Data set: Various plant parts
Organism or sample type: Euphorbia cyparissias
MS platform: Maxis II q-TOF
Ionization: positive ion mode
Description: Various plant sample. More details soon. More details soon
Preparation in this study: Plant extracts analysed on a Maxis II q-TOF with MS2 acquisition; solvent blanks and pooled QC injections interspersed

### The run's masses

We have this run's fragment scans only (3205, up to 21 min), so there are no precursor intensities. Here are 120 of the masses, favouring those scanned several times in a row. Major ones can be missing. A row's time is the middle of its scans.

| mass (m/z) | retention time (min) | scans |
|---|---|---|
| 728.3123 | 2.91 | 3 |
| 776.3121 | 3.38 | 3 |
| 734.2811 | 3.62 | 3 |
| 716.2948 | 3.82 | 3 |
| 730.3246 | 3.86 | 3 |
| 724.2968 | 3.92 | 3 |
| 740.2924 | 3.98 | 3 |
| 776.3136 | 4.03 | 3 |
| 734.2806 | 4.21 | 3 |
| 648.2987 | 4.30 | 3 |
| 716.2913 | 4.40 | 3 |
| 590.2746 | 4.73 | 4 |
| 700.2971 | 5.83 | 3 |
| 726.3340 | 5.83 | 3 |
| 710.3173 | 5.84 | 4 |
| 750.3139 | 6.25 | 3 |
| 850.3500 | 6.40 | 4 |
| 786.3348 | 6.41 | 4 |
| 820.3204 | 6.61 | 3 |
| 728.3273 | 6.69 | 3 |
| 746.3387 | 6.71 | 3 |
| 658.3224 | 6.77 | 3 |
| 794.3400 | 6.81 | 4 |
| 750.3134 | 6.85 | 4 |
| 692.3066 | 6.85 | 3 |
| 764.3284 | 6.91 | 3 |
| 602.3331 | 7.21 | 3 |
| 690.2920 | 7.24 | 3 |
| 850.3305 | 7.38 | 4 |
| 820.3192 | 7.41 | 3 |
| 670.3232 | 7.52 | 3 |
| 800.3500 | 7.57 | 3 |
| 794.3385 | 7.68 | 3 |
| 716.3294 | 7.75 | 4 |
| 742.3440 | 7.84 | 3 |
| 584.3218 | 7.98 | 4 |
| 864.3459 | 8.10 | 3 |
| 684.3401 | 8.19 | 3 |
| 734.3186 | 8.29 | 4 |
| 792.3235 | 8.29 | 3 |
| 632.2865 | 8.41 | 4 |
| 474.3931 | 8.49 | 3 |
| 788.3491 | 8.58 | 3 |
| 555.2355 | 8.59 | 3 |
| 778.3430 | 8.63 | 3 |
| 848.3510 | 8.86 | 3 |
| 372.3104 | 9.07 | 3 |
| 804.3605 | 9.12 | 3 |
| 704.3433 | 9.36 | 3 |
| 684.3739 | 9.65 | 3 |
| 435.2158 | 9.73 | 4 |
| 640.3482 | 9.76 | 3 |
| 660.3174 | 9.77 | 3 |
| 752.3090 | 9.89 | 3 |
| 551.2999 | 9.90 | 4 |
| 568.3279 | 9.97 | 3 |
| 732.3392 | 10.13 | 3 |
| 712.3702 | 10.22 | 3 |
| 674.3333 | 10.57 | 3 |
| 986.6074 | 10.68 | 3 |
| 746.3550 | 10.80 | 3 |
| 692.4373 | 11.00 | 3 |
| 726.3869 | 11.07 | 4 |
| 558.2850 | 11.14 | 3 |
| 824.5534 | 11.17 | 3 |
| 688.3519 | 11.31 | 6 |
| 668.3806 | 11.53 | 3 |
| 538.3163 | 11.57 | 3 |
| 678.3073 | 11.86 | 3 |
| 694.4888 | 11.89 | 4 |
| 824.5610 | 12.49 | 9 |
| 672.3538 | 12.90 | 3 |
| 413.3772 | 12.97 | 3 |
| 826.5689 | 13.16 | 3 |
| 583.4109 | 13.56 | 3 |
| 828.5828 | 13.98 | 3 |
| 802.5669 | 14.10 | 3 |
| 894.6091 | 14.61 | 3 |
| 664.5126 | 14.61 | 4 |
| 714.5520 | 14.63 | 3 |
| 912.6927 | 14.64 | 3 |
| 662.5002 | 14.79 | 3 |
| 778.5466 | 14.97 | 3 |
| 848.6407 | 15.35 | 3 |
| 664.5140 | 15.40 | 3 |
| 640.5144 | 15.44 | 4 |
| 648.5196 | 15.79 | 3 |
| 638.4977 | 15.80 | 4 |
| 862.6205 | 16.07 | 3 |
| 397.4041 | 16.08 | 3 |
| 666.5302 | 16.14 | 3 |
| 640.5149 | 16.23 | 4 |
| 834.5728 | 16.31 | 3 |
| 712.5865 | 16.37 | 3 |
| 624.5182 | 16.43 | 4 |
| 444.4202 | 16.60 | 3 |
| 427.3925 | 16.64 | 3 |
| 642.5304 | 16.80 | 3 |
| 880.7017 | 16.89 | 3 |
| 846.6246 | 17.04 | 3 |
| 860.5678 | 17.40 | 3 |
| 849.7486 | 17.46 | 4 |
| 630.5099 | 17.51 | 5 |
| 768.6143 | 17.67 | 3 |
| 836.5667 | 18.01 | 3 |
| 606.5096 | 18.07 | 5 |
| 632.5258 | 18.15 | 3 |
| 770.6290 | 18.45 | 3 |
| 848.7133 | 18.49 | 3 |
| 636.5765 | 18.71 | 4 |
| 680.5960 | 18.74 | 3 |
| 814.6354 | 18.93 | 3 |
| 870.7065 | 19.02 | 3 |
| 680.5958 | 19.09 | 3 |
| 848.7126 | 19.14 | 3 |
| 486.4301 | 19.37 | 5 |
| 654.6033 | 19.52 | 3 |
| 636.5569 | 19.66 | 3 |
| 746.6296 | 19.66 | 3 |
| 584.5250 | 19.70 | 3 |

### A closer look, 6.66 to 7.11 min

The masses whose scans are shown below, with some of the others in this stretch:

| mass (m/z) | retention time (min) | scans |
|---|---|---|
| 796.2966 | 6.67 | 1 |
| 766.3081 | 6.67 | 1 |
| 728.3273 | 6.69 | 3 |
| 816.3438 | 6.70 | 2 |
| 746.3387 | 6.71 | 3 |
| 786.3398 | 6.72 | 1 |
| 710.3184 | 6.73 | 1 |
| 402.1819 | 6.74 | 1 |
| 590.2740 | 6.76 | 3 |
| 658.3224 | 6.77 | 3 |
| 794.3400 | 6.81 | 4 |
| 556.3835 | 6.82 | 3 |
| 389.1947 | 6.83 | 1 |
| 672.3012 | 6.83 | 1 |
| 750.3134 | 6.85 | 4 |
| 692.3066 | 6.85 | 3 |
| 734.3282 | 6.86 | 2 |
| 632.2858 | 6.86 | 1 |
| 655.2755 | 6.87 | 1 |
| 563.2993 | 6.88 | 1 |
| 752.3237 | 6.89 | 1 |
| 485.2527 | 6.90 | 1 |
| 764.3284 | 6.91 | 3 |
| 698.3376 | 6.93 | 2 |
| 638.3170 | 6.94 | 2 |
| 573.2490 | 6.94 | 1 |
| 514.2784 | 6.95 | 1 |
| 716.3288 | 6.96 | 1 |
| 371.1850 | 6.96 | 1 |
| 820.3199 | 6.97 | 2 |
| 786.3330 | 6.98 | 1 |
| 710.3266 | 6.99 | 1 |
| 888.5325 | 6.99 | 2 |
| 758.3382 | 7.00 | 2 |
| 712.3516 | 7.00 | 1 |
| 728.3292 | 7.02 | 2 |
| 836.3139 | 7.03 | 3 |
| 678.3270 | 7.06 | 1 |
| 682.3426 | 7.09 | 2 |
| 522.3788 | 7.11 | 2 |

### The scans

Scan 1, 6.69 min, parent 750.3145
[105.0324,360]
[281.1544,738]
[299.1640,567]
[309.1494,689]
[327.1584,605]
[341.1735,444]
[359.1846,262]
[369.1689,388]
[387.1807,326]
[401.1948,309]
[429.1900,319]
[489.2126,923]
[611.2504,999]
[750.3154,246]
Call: Likely formula C40H44O13 ([M+NH4]+, ion C40H48NO13+).
Assigned peaks: 105.0324 C7H5O+; 281.1544 C19H21O2+; 299.1640 C19H23O3+; 309.1494 C20H21O3+; 327.1584 C20H23O4+; 341.1735 C21H25O4+; 359.1846 C21H27O5+; 369.1689 C22H25O5+; 387.1807 C22H27O6+; 401.1948 C23H29O6+; 429.1900 C24H29O7+; 489.2126 C26H33O9+; 611.2504 C33H39O11+; 750.3154 C40H48NO13+ precursor

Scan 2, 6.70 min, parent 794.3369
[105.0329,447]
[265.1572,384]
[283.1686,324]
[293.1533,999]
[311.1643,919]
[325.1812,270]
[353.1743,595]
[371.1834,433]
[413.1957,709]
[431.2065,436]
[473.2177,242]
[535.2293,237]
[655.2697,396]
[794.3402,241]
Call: Ion formula C42H52NO14+; adduct and structure open.
Assigned peaks: 105.0329 C7H5O+; 265.1572 C19H21O+; 283.1686 C19H23O2+; 293.1533 C20H21O2+; 311.1643 C20H23O3+; 325.1812 C21H25O3+; 353.1743 C22H25O4+; 371.1834 C22H27O5+; 413.1957 C24H29O6+; 431.2065 C24H31O7+; 473.2177 C26H33O8+; 535.2293 C31H35O8+; 655.2697 C35H43O12+; 794.3402 C42H52NO14+ precursor

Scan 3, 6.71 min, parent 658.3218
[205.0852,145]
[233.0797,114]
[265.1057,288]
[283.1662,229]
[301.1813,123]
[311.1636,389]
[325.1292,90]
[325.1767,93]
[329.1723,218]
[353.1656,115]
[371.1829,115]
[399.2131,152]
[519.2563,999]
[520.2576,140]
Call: Likely formula C35H44O11 ([M+NH4]+, ion C35H48NO11+). This scan alone may not settle the call.
Assigned peaks: 205.0852 C12H13O3+; 233.0797 C13H13O4+; 265.1057 C14H17O5+; 301.1813 C19H25O3+; 311.1636 C20H23O3+; 325.1292 C16H21O7+; 329.1723 C20H25O4+; 371.1829 C22H27O5+; 519.2563 C28H39O9+

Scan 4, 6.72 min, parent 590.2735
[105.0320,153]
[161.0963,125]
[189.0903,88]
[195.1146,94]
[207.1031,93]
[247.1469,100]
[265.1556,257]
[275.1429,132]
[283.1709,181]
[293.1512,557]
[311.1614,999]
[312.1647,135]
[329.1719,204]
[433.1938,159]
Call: Likely formula C34H36O8 ([M+NH4]+, ion C34H40NO8+).

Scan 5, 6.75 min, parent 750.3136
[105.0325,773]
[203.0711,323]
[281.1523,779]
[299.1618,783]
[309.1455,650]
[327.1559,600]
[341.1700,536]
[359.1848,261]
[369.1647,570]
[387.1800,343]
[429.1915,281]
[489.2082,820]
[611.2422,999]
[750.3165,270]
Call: Ion formula C40H48NO13+; adduct and structure open.
Assigned peaks: 105.0325 C7H5O+; 203.0711 C12H11O3+; 281.1523 C19H21O2+; 299.1618 C19H23O3+; 359.1848 C21H27O5+; 369.1647 C29H21+; 387.1800 C22H27O6+; 429.1915 C24H29O7+; 489.2082 C26H33O9+; 750.3165 C40H48NO13+ precursor

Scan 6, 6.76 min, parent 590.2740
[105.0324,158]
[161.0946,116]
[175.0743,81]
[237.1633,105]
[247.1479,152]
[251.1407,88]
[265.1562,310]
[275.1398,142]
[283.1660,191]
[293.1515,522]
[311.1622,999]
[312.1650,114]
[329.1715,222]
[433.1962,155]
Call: Likely formula C34H36O8 ([M+NH4]+, ion C34H40NO8+). Likely class: Prenol lipids.
Assigned peaks: 105.0324 C7H5O+; 175.0743 C11H11O2+; 237.1633 C18H21+; 247.1479 C19H19+; 293.1515 C20H21O2+; 311.1622 C20H23O3+
Ranked candidates for C34H36O8 [M+NH4]+: Phorbol-12,13-dibenzoate, CC1=CC2C(O)(CC(CO)=CC3C4C(C)(C)C4(OC(=O)c4ccccc4)C(OC(=O)c4ccccc4)C(C)C32O)C1=O, p=0.06; CC1=CC23C(=O)C(C=C(COC(=O)c4ccccc4)C(O)C2(O)C1OC(=O)c1ccccc1)C1C(C)(C)C1(O)CC3C, p=0.04; C=C(C)C1(O)CC(C)C2(O)C(C=C(COC(=O)c3ccccc3)CC3(O)C(=O)C(C)=CC32)C1OC(=O)c1ccccc1, p=0.03; not listed, p=0.87

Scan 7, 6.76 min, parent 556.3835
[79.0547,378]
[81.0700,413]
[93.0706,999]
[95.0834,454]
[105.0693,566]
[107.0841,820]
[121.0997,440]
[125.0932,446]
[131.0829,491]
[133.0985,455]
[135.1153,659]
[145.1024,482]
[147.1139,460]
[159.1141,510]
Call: Small ions: 145.1024 C11H13+, 93.0706 C7H9+, 81.0700 C6H9+, 79.0547 C6H7+.

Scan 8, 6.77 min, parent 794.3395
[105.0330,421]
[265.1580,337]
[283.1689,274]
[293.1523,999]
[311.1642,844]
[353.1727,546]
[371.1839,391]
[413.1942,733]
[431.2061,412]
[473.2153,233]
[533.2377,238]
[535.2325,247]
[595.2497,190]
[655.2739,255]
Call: Tentatively Trigoheterin B, C=C(C)C1(OC(C)=O)C(OC(=O)c2ccccc2)C(C)C2(O)C(C(OC(C)=O)C3(C)OC4(C(OC(=O)c5ccccc5)C(C)CC24)C3OC(C)=O)C1OC(C)=O or a related isomer (C42H48O14, [M+NH4]+).
Assigned peaks: 105.0330 C7H5O+; 265.1580 C19H21O+; 283.1689 C19H23O2+; 293.1523 C20H21O2+; 311.1642 C20H23O3+; 353.1727 C22H25O4+; 371.1839 C22H27O5+; 413.1942 C24H29O6+; 431.2061 C24H31O7+; 473.2153 C26H33O8+; 533.2377 C28H37O10+; 535.2325 C31H35O8+; 595.2497 C33H39O10+; 655.2739 C35H43O12+

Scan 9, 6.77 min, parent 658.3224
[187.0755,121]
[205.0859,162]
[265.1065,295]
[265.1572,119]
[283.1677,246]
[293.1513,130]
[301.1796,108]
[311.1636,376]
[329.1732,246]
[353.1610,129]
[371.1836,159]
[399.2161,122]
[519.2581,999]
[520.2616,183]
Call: Likely formula C35H44O11 ([M+NH4]+, ion C35H48NO11+). This scan alone may not settle the call.
Assigned peaks: 187.0755 C12H11O2+; 205.0859 C12H13O3+; 265.1065 C14H17O5+; 265.1572 C19H21O+; 283.1677 C19H23O2+; 293.1513 C20H21O2+; 301.1796 C19H25O3+; 311.1636 C20H23O3+; 329.1732 C20H25O4+; 353.1610 C18H25O7+; 371.1836 C22H27O5+; 399.2161 C24H31O5+; 519.2581 C28H39O9+

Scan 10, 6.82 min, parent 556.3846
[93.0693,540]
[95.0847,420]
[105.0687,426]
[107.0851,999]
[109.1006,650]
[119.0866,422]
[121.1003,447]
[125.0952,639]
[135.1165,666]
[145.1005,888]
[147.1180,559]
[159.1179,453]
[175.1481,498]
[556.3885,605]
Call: Likely formula C30H50O8 ([M+NH4]+, ion C30H54NO8+). Likely class: Prenol lipids.
Assigned peaks: 93.0693 C7H9+; 95.0847 C7H11+; 105.0687 C8H9+; 107.0851 C8H11+; 109.1006 C8H13+; 119.0866 C9H11+; 121.1003 C9H13+; 125.0952 C8H13O+; 135.1165 C10H15+; 145.1005 C11H13+; 147.1180 C11H15+; 159.1179 C12H15+; 175.1481 C13H19+; 556.3885 C30H54NO8+ precursor

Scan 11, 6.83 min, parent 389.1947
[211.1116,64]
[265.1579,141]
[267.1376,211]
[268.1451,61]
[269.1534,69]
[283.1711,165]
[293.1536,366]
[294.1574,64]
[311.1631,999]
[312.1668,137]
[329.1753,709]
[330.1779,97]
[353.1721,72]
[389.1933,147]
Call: Likely formula C22H28O6 ([M+H]+, ion C22H29O6+). Likely class: Prenol lipids.
Assigned peaks: 211.1116 C15H15O+; 265.1579 C19H21O+; 267.1376 C18H19O2+; 269.1534 C18H21O2+; 283.1711 C19H23O2+; 293.1536 C20H21O2+; 311.1631 C20H23O3+; 329.1753 C20H25O4+; 353.1721 C22H25O4+; 389.1933 C22H29O6+ precursor

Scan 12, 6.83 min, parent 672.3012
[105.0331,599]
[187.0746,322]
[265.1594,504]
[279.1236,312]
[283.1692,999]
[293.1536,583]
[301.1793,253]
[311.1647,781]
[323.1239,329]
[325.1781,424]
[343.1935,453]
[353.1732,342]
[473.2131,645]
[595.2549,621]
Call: Ion formula C35H46NO12+; adduct and structure open. Likely class: Prenol lipids.
Assigned peaks: 105.0331 C7H5O+; 187.0746 C12H11O2+; 265.1594 C19H21O+; 279.1236 C15H19O5+; 283.1692 C19H23O2+; 293.1536 C20H21O2+; 301.1793 C19H25O3+; 311.1647 C20H23O3+; 325.1781 C21H25O3+; 353.1732 C22H25O4+; 595.2549 C33H39O10+

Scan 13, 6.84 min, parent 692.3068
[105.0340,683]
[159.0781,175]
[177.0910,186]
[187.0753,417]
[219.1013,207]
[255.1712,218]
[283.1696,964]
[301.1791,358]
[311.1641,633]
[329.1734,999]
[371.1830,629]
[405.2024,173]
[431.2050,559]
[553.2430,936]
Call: Likely formula C38H42O11 ([M+NH4]+, ion C38H46NO11+). Likely class: Prenol lipids.
Assigned peaks: 105.0340 C7H5O+; 177.0910 C11H13O2+; 187.0753 C12H11O2+; 219.1013 C13H15O3+; 283.1696 C19H23O2+; 301.1791 C19H25O3+; 311.1641 C20H23O3+; 329.1734 C20H25O4+; 371.1830 C22H27O5+; 405.2024 C18H31NO9+•; 431.2050 C24H31O7+; 553.2430 C31H37O9+

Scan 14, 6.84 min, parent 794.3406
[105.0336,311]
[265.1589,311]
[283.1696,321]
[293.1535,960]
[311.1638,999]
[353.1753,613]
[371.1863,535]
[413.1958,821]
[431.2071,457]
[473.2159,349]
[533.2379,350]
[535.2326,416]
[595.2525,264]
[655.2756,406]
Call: Tentatively Trigoheterin B, C=C(C)C1(OC(C)=O)C(OC(=O)c2ccccc2)C(C)C2(O)C(C(OC(C)=O)C3(C)OC4(C(OC(=O)c5ccccc5)C(C)CC24)C3OC(C)=O)C1OC(C)=O or a related isomer (C42H48O14, [M+NH4]+).
Assigned peaks: 105.0336 C7H5O+; 265.1589 C19H21O+; 283.1696 C19H23O2+; 293.1535 C20H21O2+; 311.1638 C20H23O3+; 353.1753 C22H25O4+; 371.1863 C22H27O5+; 413.1958 C24H29O6+; 431.2071 C24H31O7+; 473.2159 C26H33O8+; 533.2379 C28H37O10+; 535.2326 C31H35O8+; 595.2525 C33H39O10+; 655.2756 C35H43O12+

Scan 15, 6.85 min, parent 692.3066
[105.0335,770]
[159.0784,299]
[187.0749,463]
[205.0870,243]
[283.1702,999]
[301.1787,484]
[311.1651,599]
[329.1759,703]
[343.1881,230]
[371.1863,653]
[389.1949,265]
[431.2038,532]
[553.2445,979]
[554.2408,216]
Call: Ion formula C38H46NO11+; adduct and structure open. Likely class: Prenol lipids.
Assigned peaks: 105.0335 C7H5O+; 187.0749 C12H11O2+; 205.0870 C12H13O3+; 283.1702 C19H23O2+; 301.1787 C19H25O3+; 311.1651 C20H23O3+; 329.1759 C20H25O4+; 343.1881 C21H27O4+; 371.1863 C22H27O5+; 389.1949 C22H29O6+; 431.2038 C24H31O7+; 553.2445 C31H37O9+; 554.2408 C30H36NO9+

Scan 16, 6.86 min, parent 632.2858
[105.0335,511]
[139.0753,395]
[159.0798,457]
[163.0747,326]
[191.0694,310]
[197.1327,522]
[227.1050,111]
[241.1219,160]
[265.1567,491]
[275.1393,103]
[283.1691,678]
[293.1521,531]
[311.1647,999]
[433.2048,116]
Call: Likely formula C36H38O9 ([M+NH4]+, ion C36H42NO9+). Likely class: Prenol lipids.
Assigned peaks: 105.0335 C7H5O+; 139.0753 C8H11O2+; 159.0798 C11H11O+; 163.0747 C10H11O2+; 191.0694 C11H11O3+; 197.1327 C15H17+; 227.1050 C15H15O2+; 241.1219 C16H17O2+; 265.1567 C19H21O+; 283.1691 C19H23O2+; 293.1521 C20H21O2+; 311.1647 C20H23O3+; 433.2048 C30H27NO2+•

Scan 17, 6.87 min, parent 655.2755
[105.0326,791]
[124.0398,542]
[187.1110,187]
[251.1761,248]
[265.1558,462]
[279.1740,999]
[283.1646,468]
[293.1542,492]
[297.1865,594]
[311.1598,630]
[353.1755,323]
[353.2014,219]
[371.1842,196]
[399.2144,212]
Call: Ion formula probably C35H43O12+. This ion alone may not settle the call.
Assigned peaks: 105.0326 C7H5O+; 187.1110 C13H15O+; 279.1740 C20H23O+; 293.1542 C20H21O2+; 297.1865 C20H25O2+; 353.1755 C22H25O4+; 371.1842 C22H27O5+; 399.2144 C24H31O5+

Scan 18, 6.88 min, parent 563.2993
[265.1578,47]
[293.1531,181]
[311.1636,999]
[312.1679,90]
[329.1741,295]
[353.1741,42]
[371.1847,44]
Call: Ion formula probably C34H43O7+.
Assigned peaks: 265.1578 C19H21O+; 293.1531 C20H21O2+; 311.1636 C20H23O3+; 329.1741 C20H25O4+; 353.1741 C22H25O4+; 371.1847 C22H27O5+

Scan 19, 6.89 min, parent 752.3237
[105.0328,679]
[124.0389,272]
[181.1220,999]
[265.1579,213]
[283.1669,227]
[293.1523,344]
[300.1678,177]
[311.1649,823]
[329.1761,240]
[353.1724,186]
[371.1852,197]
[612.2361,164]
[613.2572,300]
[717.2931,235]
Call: Formula candidates: C38H51NNaO13+ 0.09.

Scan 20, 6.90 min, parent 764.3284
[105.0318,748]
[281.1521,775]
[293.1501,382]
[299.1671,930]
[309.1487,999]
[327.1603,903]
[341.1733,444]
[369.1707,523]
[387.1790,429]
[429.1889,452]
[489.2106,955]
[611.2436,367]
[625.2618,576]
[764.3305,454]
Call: Ion formula C41H50NO13+; adduct and structure open. This scan alone may not settle the call.
Assigned peaks: 281.1521 C19H21O2+; 299.1671 C22H21N+•; 309.1487 C20H21O3+; 327.1603 C20H23O4+; 341.1733 C21H25O4+; 369.1707 C22H25O5+; 387.1790 C22H27O6+; 429.1889 C24H29O7+; 489.2106 C26H33O9+; 625.2618 C34H41O11+; 764.3305 C41H50NO13+ precursor

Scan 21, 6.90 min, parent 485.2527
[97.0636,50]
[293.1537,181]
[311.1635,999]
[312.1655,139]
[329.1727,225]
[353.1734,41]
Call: Ion formula C28H37O7+; adduct and structure open.
Assigned peaks: 97.0636 C6H9O+; 293.1537 C20H21O2+; 311.1635 C20H23O3+; 329.1727 C20H25O4+; 353.1734 C22H25O4+

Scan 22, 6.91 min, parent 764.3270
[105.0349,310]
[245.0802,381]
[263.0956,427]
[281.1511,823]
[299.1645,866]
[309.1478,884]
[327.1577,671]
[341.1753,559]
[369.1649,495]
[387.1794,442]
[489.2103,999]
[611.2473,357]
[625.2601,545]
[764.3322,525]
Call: Ion formula C41H50NO13+; adduct and structure open.
Assigned peaks: 245.0802 C14H13O4+; 263.0956 C17H13NO2+•; 299.1645 C19H23O3+; 309.1478 C20H21O3+; 327.1577 C20H23O4+; 341.1753 C21H25O4+; 369.1649 C29H21+; 387.1794 C22H27O6+; 489.2103 C26H33O9+; 611.2473 C33H39O11+; 625.2601 C34H41O11+; 764.3322 C41H50NO13+ precursor

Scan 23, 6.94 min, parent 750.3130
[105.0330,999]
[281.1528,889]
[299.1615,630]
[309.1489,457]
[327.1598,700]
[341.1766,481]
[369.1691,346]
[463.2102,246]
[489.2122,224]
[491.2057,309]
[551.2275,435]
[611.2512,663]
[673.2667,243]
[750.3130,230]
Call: Likely formula C40H44O13 ([M+NH4]+, ion C40H48NO13+).
Assigned peaks: 105.0330 C7H5O+; 281.1528 C19H21O2+; 309.1489 C20H21O3+; 327.1598 C20H23O4+; 341.1766 C21H25O4+; 369.1691 C22H25O5+; 463.2102 C28H31O6+; 489.2122 C26H33O9+; 491.2057 C29H31O7+; 551.2275 C31H35O9+; 611.2512 C33H39O11+; 673.2667 C38H41O11+; 750.3130 C40H48NO13+ precursor

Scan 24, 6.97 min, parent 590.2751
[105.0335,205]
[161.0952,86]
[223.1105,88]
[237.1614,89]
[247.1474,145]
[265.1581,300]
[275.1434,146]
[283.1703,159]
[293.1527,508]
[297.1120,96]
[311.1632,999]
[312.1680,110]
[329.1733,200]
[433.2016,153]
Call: Likely formula C34H36O8 ([M+NH4]+, ion C34H40NO8+). Likely class: Prenol lipids.
Assigned peaks: 105.0335 C7H5O+; 161.0952 C11H13O+; 223.1105 C16H15O+; 247.1474 C19H19+; 265.1581 C19H21O+; 275.1434 C20H19O+; 283.1703 C19H23O2+; 293.1527 C20H21O2+; 297.1120 C18H17O4+; 311.1632 C20H23O3+; 329.1733 C20H25O4+; 433.2016 C27H29O5+
Ranked candidates for C34H36O8 [M+NH4]+: Phorbol-12,13-dibenzoate, CC1=CC2C(O)(CC(CO)=CC3C4C(C)(C)C4(OC(=O)c4ccccc4)C(OC(=O)c4ccccc4)C(C)C32O)C1=O, p=0.06; CC1=CC23C(=O)C(C=C(COC(=O)c4ccccc4)C(O)C2(O)C1OC(=O)c1ccccc1)C1C(C)(C)C1(O)CC3C, p=0.04; C=C(C)C1(O)CC(C)C2(O)C(C=C(COC(=O)c3ccccc3)CC3(O)C(=O)C(C)=CC32)C1OC(=O)c1ccccc1, p=0.03; not listed, p=0.87

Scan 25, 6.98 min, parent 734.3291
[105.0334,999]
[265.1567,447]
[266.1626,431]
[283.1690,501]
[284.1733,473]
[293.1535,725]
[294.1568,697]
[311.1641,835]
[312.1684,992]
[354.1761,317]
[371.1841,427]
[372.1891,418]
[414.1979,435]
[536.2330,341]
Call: Ion formula probably C37H50NO14+. What was isolated is the M+2 isotope of that ion.

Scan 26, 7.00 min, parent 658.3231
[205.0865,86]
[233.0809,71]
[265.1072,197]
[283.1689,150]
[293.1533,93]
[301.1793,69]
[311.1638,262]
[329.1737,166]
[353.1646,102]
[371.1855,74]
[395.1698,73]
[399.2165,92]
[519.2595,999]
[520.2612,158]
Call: Ion formula probably C35H48NO11+. This scan alone may not settle the call.
Assigned peaks: 205.0865 C12H13O3+; 233.0809 C13H13O4+; 265.1072 C14H17O5+; 283.1689 C19H23O2+; 293.1533 C20H21O2+; 301.1793 C19H25O3+; 311.1638 C20H23O3+; 329.1737 C20H25O4+; 353.1646 C21H23NO4+•; 371.1855 C22H27O5+; 395.1698 C20H27O8+; 399.2165 C24H31O5+; 519.2595 C28H39O9+

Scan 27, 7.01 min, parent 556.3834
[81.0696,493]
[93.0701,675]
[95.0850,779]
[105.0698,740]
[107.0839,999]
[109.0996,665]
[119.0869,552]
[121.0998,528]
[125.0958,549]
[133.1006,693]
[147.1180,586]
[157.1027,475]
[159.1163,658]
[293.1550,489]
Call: Ion formula probably C30H54NO8+.
Assigned peaks: 81.0696 C6H9+; 93.0701 C7H9+; 95.0850 C7H11+; 105.0698 C8H9+; 125.0958 C8H13O+; 133.1006 C10H13+; 147.1180 C11H15+; 159.1163 C12H15+; 293.1550 C20H21O2+

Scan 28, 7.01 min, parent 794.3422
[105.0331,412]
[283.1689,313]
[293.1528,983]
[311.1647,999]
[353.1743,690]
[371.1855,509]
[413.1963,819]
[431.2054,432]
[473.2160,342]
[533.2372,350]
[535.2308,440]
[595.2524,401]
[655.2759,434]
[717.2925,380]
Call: Tentatively Trigoheterin B, C=C(C)C1(OC(C)=O)C(OC(=O)c2ccccc2)C(C)C2(O)C(C(OC(C)=O)C3(C)OC4(C(OC(=O)c5ccccc5)C(C)CC24)C3OC(C)=O)C1OC(C)=O or a related isomer (C42H48O14, [M+NH4]+).
Assigned peaks: 105.0331 C7H5O+; 283.1689 C19H23O2+; 293.1528 C20H21O2+; 311.1647 C20H23O3+; 353.1743 C22H25O4+; 371.1855 C22H27O5+; 413.1963 C24H29O6+; 431.2054 C24H31O7+; 473.2160 C26H33O8+; 533.2372 C28H37O10+; 535.2308 C31H35O8+; 595.2524 C33H39O10+; 655.2759 C35H43O12+; 717.2925 C40H45O12+

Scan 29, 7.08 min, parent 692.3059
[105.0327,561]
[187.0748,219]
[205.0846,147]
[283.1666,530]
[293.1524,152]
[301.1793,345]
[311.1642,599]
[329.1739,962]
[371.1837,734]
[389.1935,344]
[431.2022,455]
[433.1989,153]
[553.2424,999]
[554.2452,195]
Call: Likely formula C38H42O11 ([M+NH4]+, ion C38H46NO11+). Likely class: Prenol lipids.
Assigned peaks: 105.0327 C7H5O+; 187.0748 C12H11O2+; 205.0846 C12H13O3+; 293.1524 C20H21O2+; 301.1793 C19H25O3+; 311.1642 C20H23O3+; 329.1739 C20H25O4+; 371.1837 C22H27O5+; 389.1935 C22H29O6+; 433.1989 C27H29O5+; 553.2424 C31H37O9+

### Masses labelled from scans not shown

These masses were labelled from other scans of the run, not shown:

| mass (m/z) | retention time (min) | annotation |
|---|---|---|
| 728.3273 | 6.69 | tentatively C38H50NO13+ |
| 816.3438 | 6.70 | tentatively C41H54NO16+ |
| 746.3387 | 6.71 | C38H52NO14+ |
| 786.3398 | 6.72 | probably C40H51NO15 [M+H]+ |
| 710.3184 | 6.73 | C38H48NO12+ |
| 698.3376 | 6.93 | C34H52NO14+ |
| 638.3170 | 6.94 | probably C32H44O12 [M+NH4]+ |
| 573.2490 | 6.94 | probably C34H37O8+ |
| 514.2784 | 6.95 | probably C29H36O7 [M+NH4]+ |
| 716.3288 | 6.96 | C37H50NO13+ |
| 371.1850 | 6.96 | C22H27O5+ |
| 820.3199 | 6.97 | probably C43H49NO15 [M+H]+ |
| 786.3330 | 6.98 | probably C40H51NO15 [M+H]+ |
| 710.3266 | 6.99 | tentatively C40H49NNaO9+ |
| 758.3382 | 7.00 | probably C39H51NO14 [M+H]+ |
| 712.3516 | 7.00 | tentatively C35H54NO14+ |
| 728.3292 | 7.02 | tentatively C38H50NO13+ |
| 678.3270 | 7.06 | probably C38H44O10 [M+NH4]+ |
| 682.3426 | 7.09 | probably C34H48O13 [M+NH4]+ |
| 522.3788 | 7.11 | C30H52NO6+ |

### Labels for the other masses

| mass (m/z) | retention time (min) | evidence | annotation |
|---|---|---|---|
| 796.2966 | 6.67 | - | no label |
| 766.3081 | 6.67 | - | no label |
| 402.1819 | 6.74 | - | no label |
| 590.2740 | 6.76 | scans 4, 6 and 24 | probably C34H36O8 [M+NH4]+ |
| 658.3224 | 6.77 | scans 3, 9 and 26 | probably C35H44O11 [M+NH4]+ |
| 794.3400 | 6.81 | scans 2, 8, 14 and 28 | tentatively Trigoheterin B or an isomer, C42H48O14 [M+NH4]+ |
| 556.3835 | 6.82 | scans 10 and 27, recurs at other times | probably C30H50O8 [M+NH4]+ (perhaps background, or a peak's tail) |
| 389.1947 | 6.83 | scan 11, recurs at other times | probably C22H28O6 [M+H]+ (perhaps background, or a peak's tail) |
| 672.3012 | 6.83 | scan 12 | C35H46NO12+ |
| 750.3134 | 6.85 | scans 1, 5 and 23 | probably C40H44O13 [M+NH4]+ |
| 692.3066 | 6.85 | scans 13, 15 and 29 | probably C38H42O11 [M+NH4]+ |
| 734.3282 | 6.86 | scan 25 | perhaps an isotope peak of C37H50NO14+ |
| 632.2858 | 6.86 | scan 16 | probably C36H38O9 [M+NH4]+ |
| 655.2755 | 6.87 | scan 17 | tentatively C35H43O12+ |
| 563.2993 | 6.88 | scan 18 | tentatively C34H43O7+ |
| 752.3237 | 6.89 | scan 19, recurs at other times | no label (perhaps background, or a peak's tail) |
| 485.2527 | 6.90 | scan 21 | C28H37O7+ |
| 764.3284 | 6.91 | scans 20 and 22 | probably C41H50NO13+ |
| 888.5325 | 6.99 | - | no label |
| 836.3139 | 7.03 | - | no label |